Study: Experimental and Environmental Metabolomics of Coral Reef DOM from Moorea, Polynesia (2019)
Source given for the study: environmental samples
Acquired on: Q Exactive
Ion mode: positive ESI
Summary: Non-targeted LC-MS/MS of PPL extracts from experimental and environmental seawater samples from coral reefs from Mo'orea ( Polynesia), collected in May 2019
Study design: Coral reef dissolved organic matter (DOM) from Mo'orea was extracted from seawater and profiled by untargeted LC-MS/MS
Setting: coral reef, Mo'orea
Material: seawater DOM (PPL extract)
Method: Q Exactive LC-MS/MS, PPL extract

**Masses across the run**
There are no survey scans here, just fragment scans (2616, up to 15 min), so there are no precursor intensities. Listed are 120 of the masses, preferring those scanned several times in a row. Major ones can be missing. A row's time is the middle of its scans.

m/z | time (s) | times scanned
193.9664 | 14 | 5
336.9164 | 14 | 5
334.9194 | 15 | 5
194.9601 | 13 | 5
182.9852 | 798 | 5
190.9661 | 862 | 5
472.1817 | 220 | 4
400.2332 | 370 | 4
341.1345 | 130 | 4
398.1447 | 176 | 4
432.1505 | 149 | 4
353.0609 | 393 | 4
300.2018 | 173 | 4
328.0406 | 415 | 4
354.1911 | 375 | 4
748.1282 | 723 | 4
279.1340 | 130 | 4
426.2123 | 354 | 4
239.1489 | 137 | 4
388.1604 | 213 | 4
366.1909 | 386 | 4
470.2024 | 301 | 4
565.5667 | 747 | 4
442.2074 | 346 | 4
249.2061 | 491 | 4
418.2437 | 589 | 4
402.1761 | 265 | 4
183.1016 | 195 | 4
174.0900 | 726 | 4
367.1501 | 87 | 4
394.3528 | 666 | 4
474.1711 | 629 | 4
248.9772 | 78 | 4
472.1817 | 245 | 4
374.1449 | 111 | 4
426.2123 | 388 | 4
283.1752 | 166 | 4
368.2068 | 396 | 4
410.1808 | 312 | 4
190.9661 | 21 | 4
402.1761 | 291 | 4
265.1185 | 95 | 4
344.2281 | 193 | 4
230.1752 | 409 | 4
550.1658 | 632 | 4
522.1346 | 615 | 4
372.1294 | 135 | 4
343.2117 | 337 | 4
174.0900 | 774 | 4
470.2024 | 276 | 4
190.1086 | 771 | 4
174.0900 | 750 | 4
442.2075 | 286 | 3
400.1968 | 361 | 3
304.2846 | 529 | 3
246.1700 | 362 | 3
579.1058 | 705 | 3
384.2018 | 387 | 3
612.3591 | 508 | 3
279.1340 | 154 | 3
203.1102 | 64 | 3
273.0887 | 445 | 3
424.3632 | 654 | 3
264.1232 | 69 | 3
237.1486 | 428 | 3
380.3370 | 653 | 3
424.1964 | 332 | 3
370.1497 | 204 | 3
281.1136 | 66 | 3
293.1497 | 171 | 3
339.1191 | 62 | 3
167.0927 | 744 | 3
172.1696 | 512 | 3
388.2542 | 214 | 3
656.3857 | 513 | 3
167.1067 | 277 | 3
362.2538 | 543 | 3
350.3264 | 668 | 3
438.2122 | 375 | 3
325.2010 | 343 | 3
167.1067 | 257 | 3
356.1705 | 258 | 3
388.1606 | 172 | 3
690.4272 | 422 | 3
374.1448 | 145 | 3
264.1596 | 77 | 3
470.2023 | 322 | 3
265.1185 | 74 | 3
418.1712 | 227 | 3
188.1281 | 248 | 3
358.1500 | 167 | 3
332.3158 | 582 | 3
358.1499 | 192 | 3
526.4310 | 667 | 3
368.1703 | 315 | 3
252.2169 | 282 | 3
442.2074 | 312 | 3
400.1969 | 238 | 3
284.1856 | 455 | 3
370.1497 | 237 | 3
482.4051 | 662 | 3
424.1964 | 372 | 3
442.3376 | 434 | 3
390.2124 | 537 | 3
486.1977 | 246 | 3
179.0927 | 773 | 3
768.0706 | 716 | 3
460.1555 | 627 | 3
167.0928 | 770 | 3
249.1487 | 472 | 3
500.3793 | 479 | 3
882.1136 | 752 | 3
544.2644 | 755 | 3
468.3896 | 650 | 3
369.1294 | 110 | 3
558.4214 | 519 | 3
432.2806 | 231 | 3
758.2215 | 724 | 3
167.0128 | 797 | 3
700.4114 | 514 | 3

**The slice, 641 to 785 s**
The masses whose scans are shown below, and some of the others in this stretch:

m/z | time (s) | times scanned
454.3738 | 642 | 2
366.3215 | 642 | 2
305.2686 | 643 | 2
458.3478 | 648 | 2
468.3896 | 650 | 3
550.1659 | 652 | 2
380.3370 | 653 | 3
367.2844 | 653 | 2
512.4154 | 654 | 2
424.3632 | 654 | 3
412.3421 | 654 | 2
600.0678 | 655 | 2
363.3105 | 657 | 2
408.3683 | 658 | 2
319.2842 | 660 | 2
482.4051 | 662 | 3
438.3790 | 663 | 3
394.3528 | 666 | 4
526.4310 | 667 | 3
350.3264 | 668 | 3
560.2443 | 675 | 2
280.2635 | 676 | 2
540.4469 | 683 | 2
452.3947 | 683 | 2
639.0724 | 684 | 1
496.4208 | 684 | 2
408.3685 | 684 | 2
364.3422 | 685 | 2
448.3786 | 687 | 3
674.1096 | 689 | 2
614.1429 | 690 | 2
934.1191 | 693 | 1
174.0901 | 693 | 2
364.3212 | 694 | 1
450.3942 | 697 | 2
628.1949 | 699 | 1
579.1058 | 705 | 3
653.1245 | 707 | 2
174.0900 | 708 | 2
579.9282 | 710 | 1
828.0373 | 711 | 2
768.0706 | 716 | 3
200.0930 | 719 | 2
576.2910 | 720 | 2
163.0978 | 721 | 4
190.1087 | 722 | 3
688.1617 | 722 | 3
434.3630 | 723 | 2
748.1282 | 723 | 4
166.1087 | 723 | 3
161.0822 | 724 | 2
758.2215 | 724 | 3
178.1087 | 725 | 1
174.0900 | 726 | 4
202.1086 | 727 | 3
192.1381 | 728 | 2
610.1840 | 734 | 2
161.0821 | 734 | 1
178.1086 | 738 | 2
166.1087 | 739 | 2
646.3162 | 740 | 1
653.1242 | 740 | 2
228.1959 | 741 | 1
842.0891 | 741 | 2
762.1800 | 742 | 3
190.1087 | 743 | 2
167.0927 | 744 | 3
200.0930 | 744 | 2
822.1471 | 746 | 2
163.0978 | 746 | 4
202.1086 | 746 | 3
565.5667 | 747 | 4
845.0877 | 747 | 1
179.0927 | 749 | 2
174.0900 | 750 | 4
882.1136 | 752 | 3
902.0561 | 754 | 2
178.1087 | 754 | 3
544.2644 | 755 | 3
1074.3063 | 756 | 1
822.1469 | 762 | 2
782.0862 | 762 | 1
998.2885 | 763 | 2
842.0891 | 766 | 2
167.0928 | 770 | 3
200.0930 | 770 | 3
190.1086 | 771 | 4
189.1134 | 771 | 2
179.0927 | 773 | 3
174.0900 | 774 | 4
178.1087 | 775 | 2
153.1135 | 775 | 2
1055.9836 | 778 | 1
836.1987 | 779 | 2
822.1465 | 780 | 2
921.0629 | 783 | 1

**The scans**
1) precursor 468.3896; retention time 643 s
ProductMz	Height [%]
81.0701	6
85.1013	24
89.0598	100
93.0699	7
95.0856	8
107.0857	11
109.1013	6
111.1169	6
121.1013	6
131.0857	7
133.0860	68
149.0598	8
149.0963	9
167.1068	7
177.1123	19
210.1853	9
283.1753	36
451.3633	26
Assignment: Likely formula C24H50O7 ([M+NH4]+, ion C24H54NO7+). (p = 0.78).
Peaks: m/z 451.3633 C24H51O7+ (loss of NH3) | m/z 283.1753 C12H27O7+ (loss of C12H27N) | m/z 210.1853 C13H24NO+ | m/z 167.1068 C10H15O2+ | m/z 149.0963 C10H13O+ | m/z 149.0598 C9H9O2+ | m/z 131.0857 C10H11+ | m/z 121.1013 C9H13+ | m/z 111.1169 C8H15+ | m/z 109.1013 C8H13+ | m/z 107.0857 C8H11+ | m/z 95.0856 C7H11+ | m/z 93.0699 C7H9+ | m/z 85.1013 C6H13+ | m/z 81.0701 C6H9+
Chance of each structure for C24H50O7 [M+NH4]+: Hexaethylene glycol monododecyl ether, CCCCCCCCCCCCOCCOCCOCCOCCOCCOCCO: 0.38 | CCCCCCCCCCC(C)OCCOCCOCCOCCOCCOCCO (in silico): 0.05 | other: 0.57

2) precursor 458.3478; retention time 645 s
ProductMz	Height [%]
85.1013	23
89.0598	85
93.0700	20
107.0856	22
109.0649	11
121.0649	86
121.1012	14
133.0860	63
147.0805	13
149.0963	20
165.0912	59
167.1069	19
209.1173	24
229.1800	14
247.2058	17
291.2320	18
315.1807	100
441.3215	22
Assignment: Likely formula C25H44O6 ([M+NH4]+, ion C25H48NO6+). (p = 0.96).
Peaks: m/z 441.3215 C25H45O6+ (loss of NH3) | m/z 315.1807 C16H27O6+ (loss of C9H21N) | m/z 247.2058 C17H27O+ | m/z 229.1800 C13H25O3+ | m/z 209.1173 C12H17O3+ | m/z 167.1069 C10H15O2+ | m/z 165.0912 C10H13O2+ | m/z 149.0963 C10H13O+ | m/z 147.0805 C10H11O+ | m/z 121.1012 C9H13+ | m/z 121.0649 C8H9O+ | m/z 109.0649 C7H9O+ | m/z 107.0856 C8H11+ | m/z 93.0700 C7H9+ | m/z 85.1013 C6H13+
Chance of each structure for C25H44O6 [M+NH4]+: CCCCCCC(C)(C)c1ccc(OCCOCCOCCOCCOCCO)cc1: 0.28 | CCCCCCCCCc1ccc(OCCOCCOCCOCCOCCO)cc1: 0.14 | other: 0.58

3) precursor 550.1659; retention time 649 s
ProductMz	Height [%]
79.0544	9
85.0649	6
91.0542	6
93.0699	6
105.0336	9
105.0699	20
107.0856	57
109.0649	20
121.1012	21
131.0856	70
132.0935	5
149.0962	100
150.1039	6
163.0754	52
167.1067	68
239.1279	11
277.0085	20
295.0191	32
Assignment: Small ions: 167.1067 C10H15O2+, 149.0962 C10H13O+, 131.0856 C10H11+, 121.1012 C9H13+, 109.0649 C7H9O+, 107.0856 C8H11+, 105.0699 C8H9+, 93.0699 C7H9+, 91.0542 C7H7+, 85.0649 C5H9O+, 79.0544 C6H7+. Formula candidates: C20H34NNaO13P+ 0.19. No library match.

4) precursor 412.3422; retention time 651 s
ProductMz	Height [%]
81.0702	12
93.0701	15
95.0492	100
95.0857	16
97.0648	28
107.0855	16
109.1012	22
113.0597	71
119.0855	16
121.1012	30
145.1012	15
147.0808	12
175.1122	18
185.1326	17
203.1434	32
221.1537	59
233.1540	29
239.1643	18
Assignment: Likely formula C24H42O4 ([M+NH4]+, ion C24H46NO4+). (p = 0.85).
Peaks: m/z 239.1643 C14H23O3+ (loss of C10H23NO) | m/z 221.1537 C14H21O2+ | m/z 203.1434 C14H19O+ | m/z 185.1326 C14H17+ | m/z 175.1122 C12H15O+ | m/z 147.0808 C10H11O+ | m/z 145.1012 C11H13+ | m/z 121.1012 C9H13+ | m/z 119.0855 C9H11+ | m/z 113.0597 C6H9O2+ | m/z 109.1012 C8H13+ | m/z 107.0855 C8H11+ | m/z 97.0648 C6H9O+ | m/z 95.0857 C7H11+ | m/z 95.0492 C6H7O+ | m/z 93.0701 C7H9+ | m/z 81.0702 C6H9+

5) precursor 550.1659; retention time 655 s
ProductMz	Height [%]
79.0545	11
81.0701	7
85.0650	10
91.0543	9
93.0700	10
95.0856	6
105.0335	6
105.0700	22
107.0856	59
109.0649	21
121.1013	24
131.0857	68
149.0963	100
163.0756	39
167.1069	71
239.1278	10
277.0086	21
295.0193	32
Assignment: Small ions: 167.1069 C10H15O2+, 149.0963 C10H13O+, 131.0857 C10H11+, 121.1013 C9H13+, 109.0649 C7H9O+, 107.0856 C8H11+, 105.0700 C8H9+, 95.0856 C7H11+, 93.0700 C7H9+, 91.0543 C7H7+, 85.0650 C5H9O+, 81.0701 C6H9+, 79.0545 C6H7+. Formula: undetermined. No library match.

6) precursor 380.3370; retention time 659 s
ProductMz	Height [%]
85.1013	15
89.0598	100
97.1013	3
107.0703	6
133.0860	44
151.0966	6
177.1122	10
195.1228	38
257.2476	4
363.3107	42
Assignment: [M+NH4]+ of C20H42O5; probably 3,6,9,12-Tetraoxatetracosan-1-ol, CCCCCCCCCCCCOCCOCCOCCOCCO or a near isomer. (p = 0.83). Likely class: Organooxygen compounds.
Peaks: m/z 363.3107 C20H43O5+ (loss of NH3) | m/z 195.1228 C8H19O5+ (loss of C12H27N) | m/z 151.0966 C6H15O4+ | m/z 107.0703 C4H11O3+ | m/z 85.1013 C6H13+

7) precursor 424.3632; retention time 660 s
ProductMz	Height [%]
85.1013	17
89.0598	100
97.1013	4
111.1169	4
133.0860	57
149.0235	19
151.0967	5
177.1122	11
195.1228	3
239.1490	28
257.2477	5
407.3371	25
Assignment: [M+NH4]+ of C22H46O6; probably Laureth-5, CCCCCCCCCCCCOCCOCCOCCOCCOCCO or a near isomer. (p = 0.82). Likely class: Organooxygen compounds.
Peaks: m/z 407.3371 C22H47O6+ (loss of NH3) | m/z 239.1490 C10H23O6+ (loss of C12H27N) | m/z 151.0967 C6H15O4+ | m/z 85.1013 C6H13+

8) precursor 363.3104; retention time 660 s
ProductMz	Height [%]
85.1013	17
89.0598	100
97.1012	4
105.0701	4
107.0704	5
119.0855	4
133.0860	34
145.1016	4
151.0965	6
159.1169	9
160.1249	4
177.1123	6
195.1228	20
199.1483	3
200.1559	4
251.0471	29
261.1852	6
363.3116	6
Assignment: Appears at about the same time as scan 6, and together they fit one molecule, C20H42O5, as [M+NH4]+ there and [M+H]+ here. [M+H]+ of C20H42O5; a weak lead is 3,6,9,12-Tetraoxatetracosan-1-ol, CCCCCCCCCCCCOCCOCCOCCOCCO or something close to it. (p = 0.56).
Peaks: m/z 363.3116 C20H43O5+ (precursor) | m/z 195.1228 C8H19O5+ (loss of C12H24) | m/z 159.1169 C12H15+ | m/z 151.0965 C6H15O4+ | m/z 145.1016 C11H13+ | m/z 119.0855 C9H11+ | m/z 107.0704 C4H11O3+ | m/z 85.1013 C6H13+
Chance of each structure for C20H42O5 [M+H]+: 3,6,9,12-Tetraoxatetracosan-1-ol, CCCCCCCCCCCCOCCOCCOCCOCCO: 0.29 | 2-[2-[2-[2-(3-methylundecoxy)ethoxy]ethoxy]ethoxy]ethanol, CCCCCCCCC(C)CCOCCOCCOCCOCCO: 0.03 | other: 0.68

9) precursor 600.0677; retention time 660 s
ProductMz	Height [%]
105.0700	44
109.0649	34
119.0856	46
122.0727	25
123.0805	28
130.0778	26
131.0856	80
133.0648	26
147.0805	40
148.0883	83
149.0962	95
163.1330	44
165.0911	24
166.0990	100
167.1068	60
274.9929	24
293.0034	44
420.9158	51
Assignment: Small ions: 167.1068 C10H15O2+, 165.0911 C10H13O2+, 163.1330 C8H19O3+, 149.0962 C10H13O+, 131.0856 C10H11+, 123.0805 C8H11O+, 119.0856 C9H11+, 109.0649 C7H9O+, 105.0700 C8H9+. Formula: undetermined. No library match.

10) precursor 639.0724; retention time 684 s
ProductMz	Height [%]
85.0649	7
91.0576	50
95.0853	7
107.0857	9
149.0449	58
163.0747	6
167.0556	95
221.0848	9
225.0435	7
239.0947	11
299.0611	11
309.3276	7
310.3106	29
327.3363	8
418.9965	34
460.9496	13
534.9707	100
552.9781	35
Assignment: Small ions: 149.0449 C5H9O5+, 107.0857 C8H11+, 95.0853 C7H11+, 85.0649 C5H9O+. Formula: undetermined. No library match.

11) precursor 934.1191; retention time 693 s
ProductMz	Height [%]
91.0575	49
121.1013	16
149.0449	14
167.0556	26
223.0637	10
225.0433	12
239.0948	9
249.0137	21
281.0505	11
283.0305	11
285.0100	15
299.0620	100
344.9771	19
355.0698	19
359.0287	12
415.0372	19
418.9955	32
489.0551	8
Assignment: Small ions: 149.0449 C5H9O5+, 121.1013 C9H13+. Formula: undetermined. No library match.

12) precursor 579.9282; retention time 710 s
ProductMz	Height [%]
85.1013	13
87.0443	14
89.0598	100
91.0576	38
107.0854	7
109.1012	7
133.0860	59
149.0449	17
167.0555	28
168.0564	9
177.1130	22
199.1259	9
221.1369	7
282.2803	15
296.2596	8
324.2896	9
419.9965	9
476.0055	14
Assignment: Small ions: 149.0449 C5H9O5+, 133.0860 C6H13O3+, 109.1012 C8H13+, 107.0854 C8H11+, 89.0598 C4H9O2+, 87.0443 C4H7O2+, 85.1013 C6H13+. Formula: undetermined. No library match.

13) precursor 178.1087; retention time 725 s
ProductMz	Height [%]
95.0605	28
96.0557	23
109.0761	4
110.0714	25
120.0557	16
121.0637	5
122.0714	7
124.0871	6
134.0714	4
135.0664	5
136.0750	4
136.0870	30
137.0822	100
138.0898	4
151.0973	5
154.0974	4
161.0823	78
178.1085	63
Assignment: Composition C8H12N5+; not identified further. (p = 1.00).
Peaks: m/z 178.1085 C8H12N5+ (precursor) | m/z 161.0823 C8H9N4+ (loss of NH3) | m/z 151.0973 C7H11N4+ (loss of HCN) | m/z 137.0822 C6H9N4+ (loss of C2H3N) | m/z 136.0870 C7H10N3+ (loss of CH2N2) | m/z 135.0664 C6H7N4+ (loss of C2H5N) | m/z 124.0871 C6H10N3+ (loss of C2H2N2) | m/z 122.0714 C6H8N3+ (loss of C2H4N2) | m/z 120.0557 C6H6N3+ (loss of C2H6N2) | m/z 110.0714 C5H8N3+ (loss of C3H4N2) | m/z 109.0761 C6H9N2+ (loss of C2H3N3) | m/z 96.0557 C4H6N3+ (loss of C4H6N2) | m/z 95.0605 C5H7N2+ (loss of C3H5N3)

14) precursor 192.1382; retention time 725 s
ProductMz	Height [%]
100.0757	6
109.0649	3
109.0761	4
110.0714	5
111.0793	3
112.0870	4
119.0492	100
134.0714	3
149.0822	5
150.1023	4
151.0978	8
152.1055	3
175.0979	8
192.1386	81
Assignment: Composition C12H18NO+; not identified further. (p = 1.00).
Peaks: m/z 192.1386 C12H18NO+ (precursor) | m/z 119.0492 C8H7O+ (loss of C4H11N) | m/z 100.0757 C5H10NO+ (loss of C7H8)

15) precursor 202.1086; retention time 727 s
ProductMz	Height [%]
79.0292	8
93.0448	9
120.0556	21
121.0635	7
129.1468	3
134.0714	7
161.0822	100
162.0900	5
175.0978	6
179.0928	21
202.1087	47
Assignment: Composition C10H12N5+; not identified further. (p = 0.99).
Peaks: m/z 202.1087 C10H12N5+ (precursor) | m/z 175.0978 C9H11N4+ (loss of HCN) | m/z 161.0822 C8H9N4+ (loss of C2H3N) | m/z 134.0714 C7H8N3+ (loss of C3H4N2) | m/z 120.0556 C6H6N3+ (loss of C4H6N2) | m/z 93.0448 C5H5N2+ (loss of C5H7N3) | m/z 79.0292 C4H3N2+ (loss of C6H9N3)

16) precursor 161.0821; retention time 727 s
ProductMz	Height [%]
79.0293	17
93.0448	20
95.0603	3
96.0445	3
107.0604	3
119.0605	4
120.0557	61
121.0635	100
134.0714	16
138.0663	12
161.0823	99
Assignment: Composition C8H9N4+; not identified further. (p = 1.00).
Peaks: m/z 161.0823 C8H9N4+ (precursor) | m/z 134.0714 C7H8N3+ (loss of HCN) | m/z 121.0635 C6H7N3+• | m/z 120.0557 C6H6N3+ (loss of C2H3N) | m/z 93.0448 C5H5N2+ (loss of C3H4N2) | m/z 79.0293 C4H3N2+ (loss of C4H6N2)

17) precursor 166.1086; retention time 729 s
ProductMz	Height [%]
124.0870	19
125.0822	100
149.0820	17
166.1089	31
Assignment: Composition C7H12N5+; not identified further. (p = 1.00).
Peaks: m/z 166.1089 C7H12N5+ (precursor) | m/z 149.0820 C7H9N4+ (loss of NH3) | m/z 125.0822 C5H9N4+ (loss of C2H3N) | m/z 124.0870 C6H10N3+ (loss of CH2N2)

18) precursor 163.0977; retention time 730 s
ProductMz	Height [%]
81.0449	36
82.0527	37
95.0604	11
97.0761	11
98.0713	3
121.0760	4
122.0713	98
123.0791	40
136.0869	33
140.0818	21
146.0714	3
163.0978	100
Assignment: Composition C8H11N4+; not identified further. (p = 1.00).
Peaks: m/z 163.0978 C8H11N4+ (precursor) | m/z 136.0869 C7H10N3+ (loss of HCN) | m/z 123.0791 C6H9N3+• | m/z 122.0713 C6H8N3+ (loss of C2H3N) | m/z 121.0760 C7H9N2+ (loss of CH2N2) | m/z 97.0761 C5H9N2+ (loss of C3H2N2) | m/z 95.0604 C5H7N2+ (loss of C3H4N2) | m/z 81.0449 C4H5N2+ (loss of C4H6N2)

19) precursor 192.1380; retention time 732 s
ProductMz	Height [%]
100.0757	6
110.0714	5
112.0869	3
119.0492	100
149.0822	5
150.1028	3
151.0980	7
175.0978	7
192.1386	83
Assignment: Composition C12H18NO+; not identified further. (p = 1.00).
Peaks: m/z 192.1386 C12H18NO+ (precursor) | m/z 119.0492 C8H7O+ (loss of C4H11N) | m/z 100.0757 C5H10NO+ (loss of C7H8)

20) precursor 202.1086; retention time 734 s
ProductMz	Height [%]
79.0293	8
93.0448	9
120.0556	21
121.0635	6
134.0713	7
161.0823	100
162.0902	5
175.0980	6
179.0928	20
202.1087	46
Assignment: Composition C10H12N5+; not identified further. (p = 0.99).
Peaks: m/z 202.1087 C10H12N5+ (precursor) | m/z 175.0980 C9H11N4+ (loss of HCN) | m/z 161.0823 C8H9N4+ (loss of C2H3N) | m/z 134.0713 C7H8N3+ (loss of C3H4N2) | m/z 120.0556 C6H6N3+ (loss of C4H6N2) | m/z 93.0448 C5H5N2+ (loss of C5H7N3) | m/z 79.0293 C4H3N2+ (loss of C6H9N3)

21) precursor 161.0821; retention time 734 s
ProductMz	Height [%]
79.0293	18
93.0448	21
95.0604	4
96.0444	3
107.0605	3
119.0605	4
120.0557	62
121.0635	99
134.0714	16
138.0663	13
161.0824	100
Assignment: Composition C8H9N4+; not identified further. (p = 1.00).
Peaks: m/z 161.0824 C8H9N4+ (precursor) | m/z 134.0714 C7H8N3+ (loss of HCN) | m/z 121.0635 C6H7N3+• | m/z 120.0557 C6H6N3+ (loss of C2H3N) | m/z 119.0605 C7H7N2+ (loss of CH2N2) | m/z 93.0448 C5H5N2+ (loss of C3H4N2) | m/z 79.0293 C4H3N2+ (loss of C4H6N2)

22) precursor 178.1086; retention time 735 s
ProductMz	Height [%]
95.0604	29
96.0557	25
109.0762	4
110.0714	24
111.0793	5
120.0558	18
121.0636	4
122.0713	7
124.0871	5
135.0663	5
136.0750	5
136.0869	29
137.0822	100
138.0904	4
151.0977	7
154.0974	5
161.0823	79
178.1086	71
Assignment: Composition C8H12N5+; not identified further. (p = 1.00).
Peaks: m/z 178.1086 C8H12N5+ (precursor) | m/z 161.0823 C8H9N4+ (loss of NH3) | m/z 151.0977 C7H11N4+ (loss of HCN) | m/z 137.0822 C6H9N4+ (loss of C2H3N) | m/z 136.0869 C7H10N3+ (loss of CH2N2) | m/z 135.0663 C6H7N4+ (loss of C2H5N) | m/z 124.0871 C6H10N3+ (loss of C2H2N2) | m/z 122.0713 C6H8N3+ (loss of C2H4N2) | m/z 120.0558 C6H6N3+ (loss of C2H6N2) | m/z 110.0714 C5H8N3+ (loss of C3H4N2) | m/z 96.0557 C4H6N3+ (loss of C4H6N2) | m/z 95.0604 C5H7N2+ (loss of C3H5N3)

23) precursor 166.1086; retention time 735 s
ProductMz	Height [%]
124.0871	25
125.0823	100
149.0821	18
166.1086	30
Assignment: Composition C7H12N5+; not identified further. (p = 1.00).
Peaks: m/z 166.1086 C7H12N5+ (precursor) | m/z 149.0821 C7H9N4+ (loss of NH3) | m/z 125.0823 C5H9N4+ (loss of C2H3N) | m/z 124.0871 C6H10N3+ (loss of CH2N2)

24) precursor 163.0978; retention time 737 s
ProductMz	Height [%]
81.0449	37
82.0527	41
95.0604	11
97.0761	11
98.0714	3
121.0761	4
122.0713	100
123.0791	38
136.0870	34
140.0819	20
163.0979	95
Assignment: Composition C8H11N4+; not identified further. (p = 1.00).
Peaks: m/z 163.0979 C8H11N4+ (precursor) | m/z 136.0870 C7H10N3+ (loss of HCN) | m/z 123.0791 C6H9N3+• | m/z 122.0713 C6H8N3+ (loss of C2H3N) | m/z 121.0761 C7H9N2+ (loss of CH2N2) | m/z 97.0761 C5H9N2+ (loss of C3H2N2) | m/z 95.0604 C5H7N2+ (loss of C3H4N2) | m/z 81.0449 C4H5N2+ (loss of C4H6N2)

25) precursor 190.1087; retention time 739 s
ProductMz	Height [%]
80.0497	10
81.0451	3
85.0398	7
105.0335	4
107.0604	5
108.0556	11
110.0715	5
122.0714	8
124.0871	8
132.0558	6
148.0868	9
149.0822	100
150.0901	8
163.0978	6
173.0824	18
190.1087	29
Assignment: Composition C9H12N5+; not identified further. (p = 0.99).
Peaks: m/z 190.1087 C9H12N5+ (precursor) | m/z 173.0824 C9H9N4+ (loss of NH3) | m/z 163.0978 C8H11N4+ (loss of HCN) | m/z 149.0822 C7H9N4+ (loss of C2H3N) | m/z 148.0868 C8H10N3+ (loss of CH2N2) | m/z 132.0558 C7H6N3+ (loss of C2H6N2) | m/z 124.0871 C6H10N3+ (loss of C3H2N2) | m/z 122.0714 C6H8N3+ (loss of C3H4N2) | m/z 110.0715 C5H8N3+ (loss of C4H4N2) | m/z 108.0556 C5H6N3+ (loss of C4H6N2) | m/z 107.0604 C6H7N2+ (loss of C3H5N3) | m/z 80.0497 C5H6N+ (loss of C4H6N4)

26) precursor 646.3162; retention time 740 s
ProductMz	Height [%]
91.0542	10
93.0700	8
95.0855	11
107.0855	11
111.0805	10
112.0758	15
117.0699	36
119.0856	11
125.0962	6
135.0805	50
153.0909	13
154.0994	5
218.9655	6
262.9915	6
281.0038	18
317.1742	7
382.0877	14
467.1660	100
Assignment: Small ions: 135.0805 C9H11O+, 125.0962 C8H13O+, 119.0856 C9H11+, 117.0699 C9H9+, 112.0758 C6H10NO+, 111.0805 C7H11O+, 107.0855 C8H11+, 95.0855 C7H11+, 93.0700 C7H9+, 91.0542 C7H7+. Formula: undetermined. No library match.

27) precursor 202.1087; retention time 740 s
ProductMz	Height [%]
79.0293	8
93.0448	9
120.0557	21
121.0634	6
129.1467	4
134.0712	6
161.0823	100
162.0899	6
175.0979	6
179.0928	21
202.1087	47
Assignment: Composition C10H12N5+; not identified further. (p = 0.99).
Peaks: m/z 202.1087 C10H12N5+ (precursor) | m/z 175.0979 C9H11N4+ (loss of HCN) | m/z 161.0823 C8H9N4+ (loss of C2H3N) | m/z 134.0712 C7H8N3+ (loss of C3H4N2) | m/z 120.0557 C6H6N3+ (loss of C4H6N2) | m/z 93.0448 C5H5N2+ (loss of C5H7N3) | m/z 79.0293 C4H3N2+ (loss of C6H9N3)

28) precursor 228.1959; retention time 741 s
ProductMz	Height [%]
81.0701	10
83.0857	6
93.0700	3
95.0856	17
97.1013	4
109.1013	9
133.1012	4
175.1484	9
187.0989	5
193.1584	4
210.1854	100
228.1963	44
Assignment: Likely formula C13H25NO2 ([M+H]+, ion C13H26NO2+). (p = 0.91).
Peaks: m/z 228.1963 C13H26NO2+ (precursor) | m/z 210.1854 C13H24NO+ (loss of H2O) | m/z 193.1584 C13H21O+ (loss of H2O + NH3) | m/z 175.1484 C13H19+ (loss of 2 H2O + NH3) | m/z 133.1012 C10H13+ | m/z 109.1013 C8H13+ (loss of C5H13NO2) | m/z 95.0856 C7H11+ (loss of C6H15NO2) | m/z 83.0857 C6H11+ (loss of C7H15NO2) | m/z 81.0701 C6H9+ (loss of C7H17NO2)
Chance of each structure for C13H25NO2 [M+H]+: 13-aminotridec-8-enoic acid, NCCCCC=CCCCCCCC(=O)O: 0.41 | other: 0.59

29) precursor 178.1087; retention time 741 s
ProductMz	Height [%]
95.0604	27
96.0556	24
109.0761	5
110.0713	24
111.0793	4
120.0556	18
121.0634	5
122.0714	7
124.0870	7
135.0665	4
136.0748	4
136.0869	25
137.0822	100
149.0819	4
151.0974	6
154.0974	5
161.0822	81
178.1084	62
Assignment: Composition C8H12N5+; not identified further. (p = 1.00).
Peaks: m/z 178.1084 C8H12N5+ (precursor) | m/z 161.0822 C8H9N4+ (loss of NH3) | m/z 151.0974 C7H11N4+ (loss of HCN) | m/z 149.0819 C7H9N4+ (loss of CH3N) | m/z 137.0822 C6H9N4+ (loss of C2H3N) | m/z 136.0869 C7H10N3+ (loss of CH2N2) | m/z 135.0665 C6H7N4+ (loss of C2H5N) | m/z 124.0870 C6H10N3+ (loss of C2H2N2) | m/z 122.0714 C6H8N3+ (loss of C2H4N2) | m/z 120.0556 C6H6N3+ (loss of C2H6N2) | m/z 110.0713 C5H8N3+ (loss of C3H4N2) | m/z 109.0761 C6H9N2+ (loss of C2H3N3) | m/z 96.0556 C4H6N3+ (loss of C4H6N2) | m/z 95.0604 C5H7N2+ (loss of C3H5N3)

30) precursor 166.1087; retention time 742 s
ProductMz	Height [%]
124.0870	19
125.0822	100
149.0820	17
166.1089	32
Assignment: Composition C7H12N5+; not identified further. (p = 1.00).
Peaks: m/z 166.1089 C7H12N5+ (precursor) | m/z 149.0820 C7H9N4+ (loss of NH3) | m/z 125.0822 C5H9N4+ (loss of C2H3N) | m/z 124.0870 C6H10N3+ (loss of CH2N2)

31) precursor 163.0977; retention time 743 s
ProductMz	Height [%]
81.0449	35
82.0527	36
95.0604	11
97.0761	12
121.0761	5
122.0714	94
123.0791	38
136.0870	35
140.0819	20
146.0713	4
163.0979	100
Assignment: Composition C8H11N4+; not identified further. (p = 1.00).
Peaks: m/z 163.0979 C8H11N4+ (precursor) | m/z 136.0870 C7H10N3+ (loss of HCN) | m/z 123.0791 C6H9N3+• | m/z 122.0714 C6H8N3+ (loss of C2H3N) | m/z 121.0761 C7H9N2+ (loss of CH2N2) | m/z 97.0761 C5H9N2+ (loss of C3H2N2) | m/z 95.0604 C5H7N2+ (loss of C3H4N2) | m/z 81.0449 C4H5N2+ (loss of C4H6N2)

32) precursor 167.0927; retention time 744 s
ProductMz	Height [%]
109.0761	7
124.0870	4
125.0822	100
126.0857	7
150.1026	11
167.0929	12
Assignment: Likely formula C7H10N4O ([M+H]+, ion C7H11N4O+). (p = 0.94).
Peaks: m/z 167.0929 C7H11N4O+ (precursor) | m/z 125.0822 C5H9N4+ (loss of C2H2O) | m/z 124.0870 C6H10N3+ (loss of HNCO) | m/z 109.0761 C6H9N2+ (loss of CH2N2O)
Chance of each structure for C7H10N4O [M+H]+: CC(=O)Nc1nc(C)nc(C)n1 (in silico): 0.06 | CC(=O)Nc1nnc(C)c(C)n1 (in silico): 0.05 | N-[6-(methylamino)pyrimidin-4-yl]acetamide, CNc1cc(NC(C)=O)ncn1: 0.04 | other: 0.85

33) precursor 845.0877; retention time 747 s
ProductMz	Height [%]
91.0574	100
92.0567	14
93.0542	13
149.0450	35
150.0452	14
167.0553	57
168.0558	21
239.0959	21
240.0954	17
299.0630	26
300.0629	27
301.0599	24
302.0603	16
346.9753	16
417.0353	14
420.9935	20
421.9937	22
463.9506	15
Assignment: Small ions: 93.0542 C3H9O3+. Formula: undetermined. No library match.

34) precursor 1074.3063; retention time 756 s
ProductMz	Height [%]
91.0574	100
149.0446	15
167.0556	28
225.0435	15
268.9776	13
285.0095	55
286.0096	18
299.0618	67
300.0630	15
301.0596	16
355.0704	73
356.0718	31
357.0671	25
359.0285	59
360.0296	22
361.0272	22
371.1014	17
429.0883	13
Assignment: Reads as siloxane background ion. (p = 0.95)

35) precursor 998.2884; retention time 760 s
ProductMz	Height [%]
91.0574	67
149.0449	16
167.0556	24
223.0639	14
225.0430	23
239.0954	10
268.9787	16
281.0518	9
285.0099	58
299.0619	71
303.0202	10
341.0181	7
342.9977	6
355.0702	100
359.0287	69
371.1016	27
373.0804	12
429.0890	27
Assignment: Reads as siloxane background ion. (p = 0.95)

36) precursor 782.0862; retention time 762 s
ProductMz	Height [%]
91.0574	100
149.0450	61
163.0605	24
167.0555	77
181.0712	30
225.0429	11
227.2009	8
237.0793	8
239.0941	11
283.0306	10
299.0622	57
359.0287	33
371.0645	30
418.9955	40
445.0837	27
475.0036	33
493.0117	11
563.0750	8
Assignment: Reads as siloxane background ion. (p = 0.95)

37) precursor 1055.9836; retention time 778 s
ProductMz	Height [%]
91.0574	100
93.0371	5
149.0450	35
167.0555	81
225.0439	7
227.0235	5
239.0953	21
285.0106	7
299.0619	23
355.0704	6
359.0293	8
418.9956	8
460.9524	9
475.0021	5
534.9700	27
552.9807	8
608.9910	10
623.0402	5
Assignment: Reads as siloxane background ion. (p = 0.95)

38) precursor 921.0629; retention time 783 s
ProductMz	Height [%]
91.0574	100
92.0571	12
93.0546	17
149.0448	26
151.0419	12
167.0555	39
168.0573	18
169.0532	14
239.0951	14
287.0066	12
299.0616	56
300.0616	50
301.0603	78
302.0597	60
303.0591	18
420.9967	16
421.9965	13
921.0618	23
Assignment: Small ions: 149.0448 C5H9O5+, 93.0546 C3H9O3+. Formula: undetermined. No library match.

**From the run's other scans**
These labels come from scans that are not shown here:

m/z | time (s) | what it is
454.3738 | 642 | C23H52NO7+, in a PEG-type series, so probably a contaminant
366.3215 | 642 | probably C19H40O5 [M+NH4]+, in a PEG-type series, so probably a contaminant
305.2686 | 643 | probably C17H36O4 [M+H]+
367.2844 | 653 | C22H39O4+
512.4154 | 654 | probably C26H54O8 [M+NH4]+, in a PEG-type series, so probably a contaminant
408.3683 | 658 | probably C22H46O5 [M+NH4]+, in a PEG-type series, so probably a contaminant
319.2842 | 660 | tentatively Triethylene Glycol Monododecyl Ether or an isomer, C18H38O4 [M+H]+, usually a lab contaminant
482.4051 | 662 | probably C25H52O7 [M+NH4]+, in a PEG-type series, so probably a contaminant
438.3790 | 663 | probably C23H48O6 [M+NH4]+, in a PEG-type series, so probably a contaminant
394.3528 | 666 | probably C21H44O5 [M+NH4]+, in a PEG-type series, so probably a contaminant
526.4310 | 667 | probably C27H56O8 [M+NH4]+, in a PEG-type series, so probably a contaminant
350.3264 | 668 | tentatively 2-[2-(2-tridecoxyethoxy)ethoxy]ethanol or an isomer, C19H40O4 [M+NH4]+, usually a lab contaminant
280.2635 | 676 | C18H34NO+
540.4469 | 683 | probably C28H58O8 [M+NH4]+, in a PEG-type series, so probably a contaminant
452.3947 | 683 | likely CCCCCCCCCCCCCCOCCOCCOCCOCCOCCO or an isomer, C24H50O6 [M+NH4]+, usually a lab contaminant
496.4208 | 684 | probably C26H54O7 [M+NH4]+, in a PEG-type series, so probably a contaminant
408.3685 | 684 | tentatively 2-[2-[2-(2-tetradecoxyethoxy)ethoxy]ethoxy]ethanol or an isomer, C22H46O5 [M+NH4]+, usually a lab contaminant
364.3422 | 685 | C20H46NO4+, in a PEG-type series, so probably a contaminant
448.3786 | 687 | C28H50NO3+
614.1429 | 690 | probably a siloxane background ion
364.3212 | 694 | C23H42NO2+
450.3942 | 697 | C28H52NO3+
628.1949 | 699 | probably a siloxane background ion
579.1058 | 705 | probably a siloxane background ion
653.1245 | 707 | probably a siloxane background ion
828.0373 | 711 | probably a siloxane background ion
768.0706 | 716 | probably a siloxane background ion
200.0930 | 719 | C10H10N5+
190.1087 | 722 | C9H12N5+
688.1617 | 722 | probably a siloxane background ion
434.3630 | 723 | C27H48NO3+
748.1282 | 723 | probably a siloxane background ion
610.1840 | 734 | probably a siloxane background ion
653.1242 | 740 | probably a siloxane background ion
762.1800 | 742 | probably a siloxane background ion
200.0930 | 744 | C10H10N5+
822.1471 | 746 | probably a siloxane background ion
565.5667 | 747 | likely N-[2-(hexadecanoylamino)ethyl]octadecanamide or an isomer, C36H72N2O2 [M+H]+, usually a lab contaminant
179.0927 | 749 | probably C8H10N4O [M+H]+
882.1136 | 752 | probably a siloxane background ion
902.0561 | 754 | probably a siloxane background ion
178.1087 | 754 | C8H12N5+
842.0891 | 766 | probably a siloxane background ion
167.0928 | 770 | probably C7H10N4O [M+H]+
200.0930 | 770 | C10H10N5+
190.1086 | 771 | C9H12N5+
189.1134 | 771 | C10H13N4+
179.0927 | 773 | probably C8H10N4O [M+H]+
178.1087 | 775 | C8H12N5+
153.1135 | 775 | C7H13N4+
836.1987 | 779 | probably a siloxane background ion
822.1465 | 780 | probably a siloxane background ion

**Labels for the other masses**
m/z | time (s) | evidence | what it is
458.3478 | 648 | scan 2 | probably C25H44O6 [M+NH4]+, in a PEG-type series, so probably a contaminant
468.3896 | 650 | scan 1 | probably C24H50O7 [M+NH4]+, in a PEG-type series, so probably a contaminant
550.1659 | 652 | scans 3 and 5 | unknown
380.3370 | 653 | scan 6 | likely 3,6,9,12-Tetraoxatetracosan-1-ol or an isomer, C20H42O5 [M+NH4]+, usually a lab contaminant
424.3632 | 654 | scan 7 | likely Laureth-5 or an isomer, C22H46O6 [M+NH4]+, usually a lab contaminant
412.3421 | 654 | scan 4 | probably C24H42O4 [M+NH4]+
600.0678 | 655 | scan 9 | unknown
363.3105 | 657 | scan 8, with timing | probably [M+H]+ of the molecule that gives 380.3370 (likely 3,6,9,12-Tetraoxatetracosan-1-ol or an isomer), usually a lab contaminant
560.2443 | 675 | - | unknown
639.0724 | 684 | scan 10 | unknown
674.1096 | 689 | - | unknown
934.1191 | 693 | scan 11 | unknown
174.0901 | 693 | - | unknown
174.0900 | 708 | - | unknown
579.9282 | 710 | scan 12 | unknown
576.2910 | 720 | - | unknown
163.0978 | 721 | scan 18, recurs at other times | C8H11N4+ (perhaps background, or a peak's tail)
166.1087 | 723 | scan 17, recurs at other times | C7H12N5+ (perhaps background, or a peak's tail)
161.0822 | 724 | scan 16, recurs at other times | C8H9N4+ (perhaps background, or a peak's tail)
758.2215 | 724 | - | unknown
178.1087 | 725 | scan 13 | C8H12N5+
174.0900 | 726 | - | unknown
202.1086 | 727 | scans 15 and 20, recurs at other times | C10H12N5+ (perhaps background, or a peak's tail)
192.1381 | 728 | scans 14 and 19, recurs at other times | C12H18NO+ (perhaps background, or a peak's tail)
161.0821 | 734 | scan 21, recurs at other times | C8H9N4+ (perhaps background, or a peak's tail)
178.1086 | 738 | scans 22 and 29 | C8H12N5+
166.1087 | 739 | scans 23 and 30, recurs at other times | C7H12N5+ (perhaps background, or a peak's tail)
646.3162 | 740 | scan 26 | unknown
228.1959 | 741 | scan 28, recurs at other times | probably C13H25NO2 [M+H]+ (perhaps background, or a peak's tail)
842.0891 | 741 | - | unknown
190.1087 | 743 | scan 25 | C9H12N5+
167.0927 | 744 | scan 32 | probably C7H10N4O [M+H]+
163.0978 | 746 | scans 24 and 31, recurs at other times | C8H11N4+ (perhaps background, or a peak's tail)
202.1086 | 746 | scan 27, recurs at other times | C10H12N5+ (perhaps background, or a peak's tail)
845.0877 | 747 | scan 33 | unknown
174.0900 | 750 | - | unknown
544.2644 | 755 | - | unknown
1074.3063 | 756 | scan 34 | probably a siloxane background ion
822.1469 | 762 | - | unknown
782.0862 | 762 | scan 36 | probably a siloxane background ion
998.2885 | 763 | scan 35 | probably a siloxane background ion
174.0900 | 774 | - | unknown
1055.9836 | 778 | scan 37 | probably a siloxane background ion
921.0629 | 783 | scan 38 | unknown

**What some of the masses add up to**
- At 653 s, 2 masses probably come from one molecule, likely 3,6,9,12-Tetraoxatetracosan-1-ol or an isomer (C20H42O5), usually a lab contaminant: 380.3370 [M+NH4]+ and 363.3105 [M+H]+.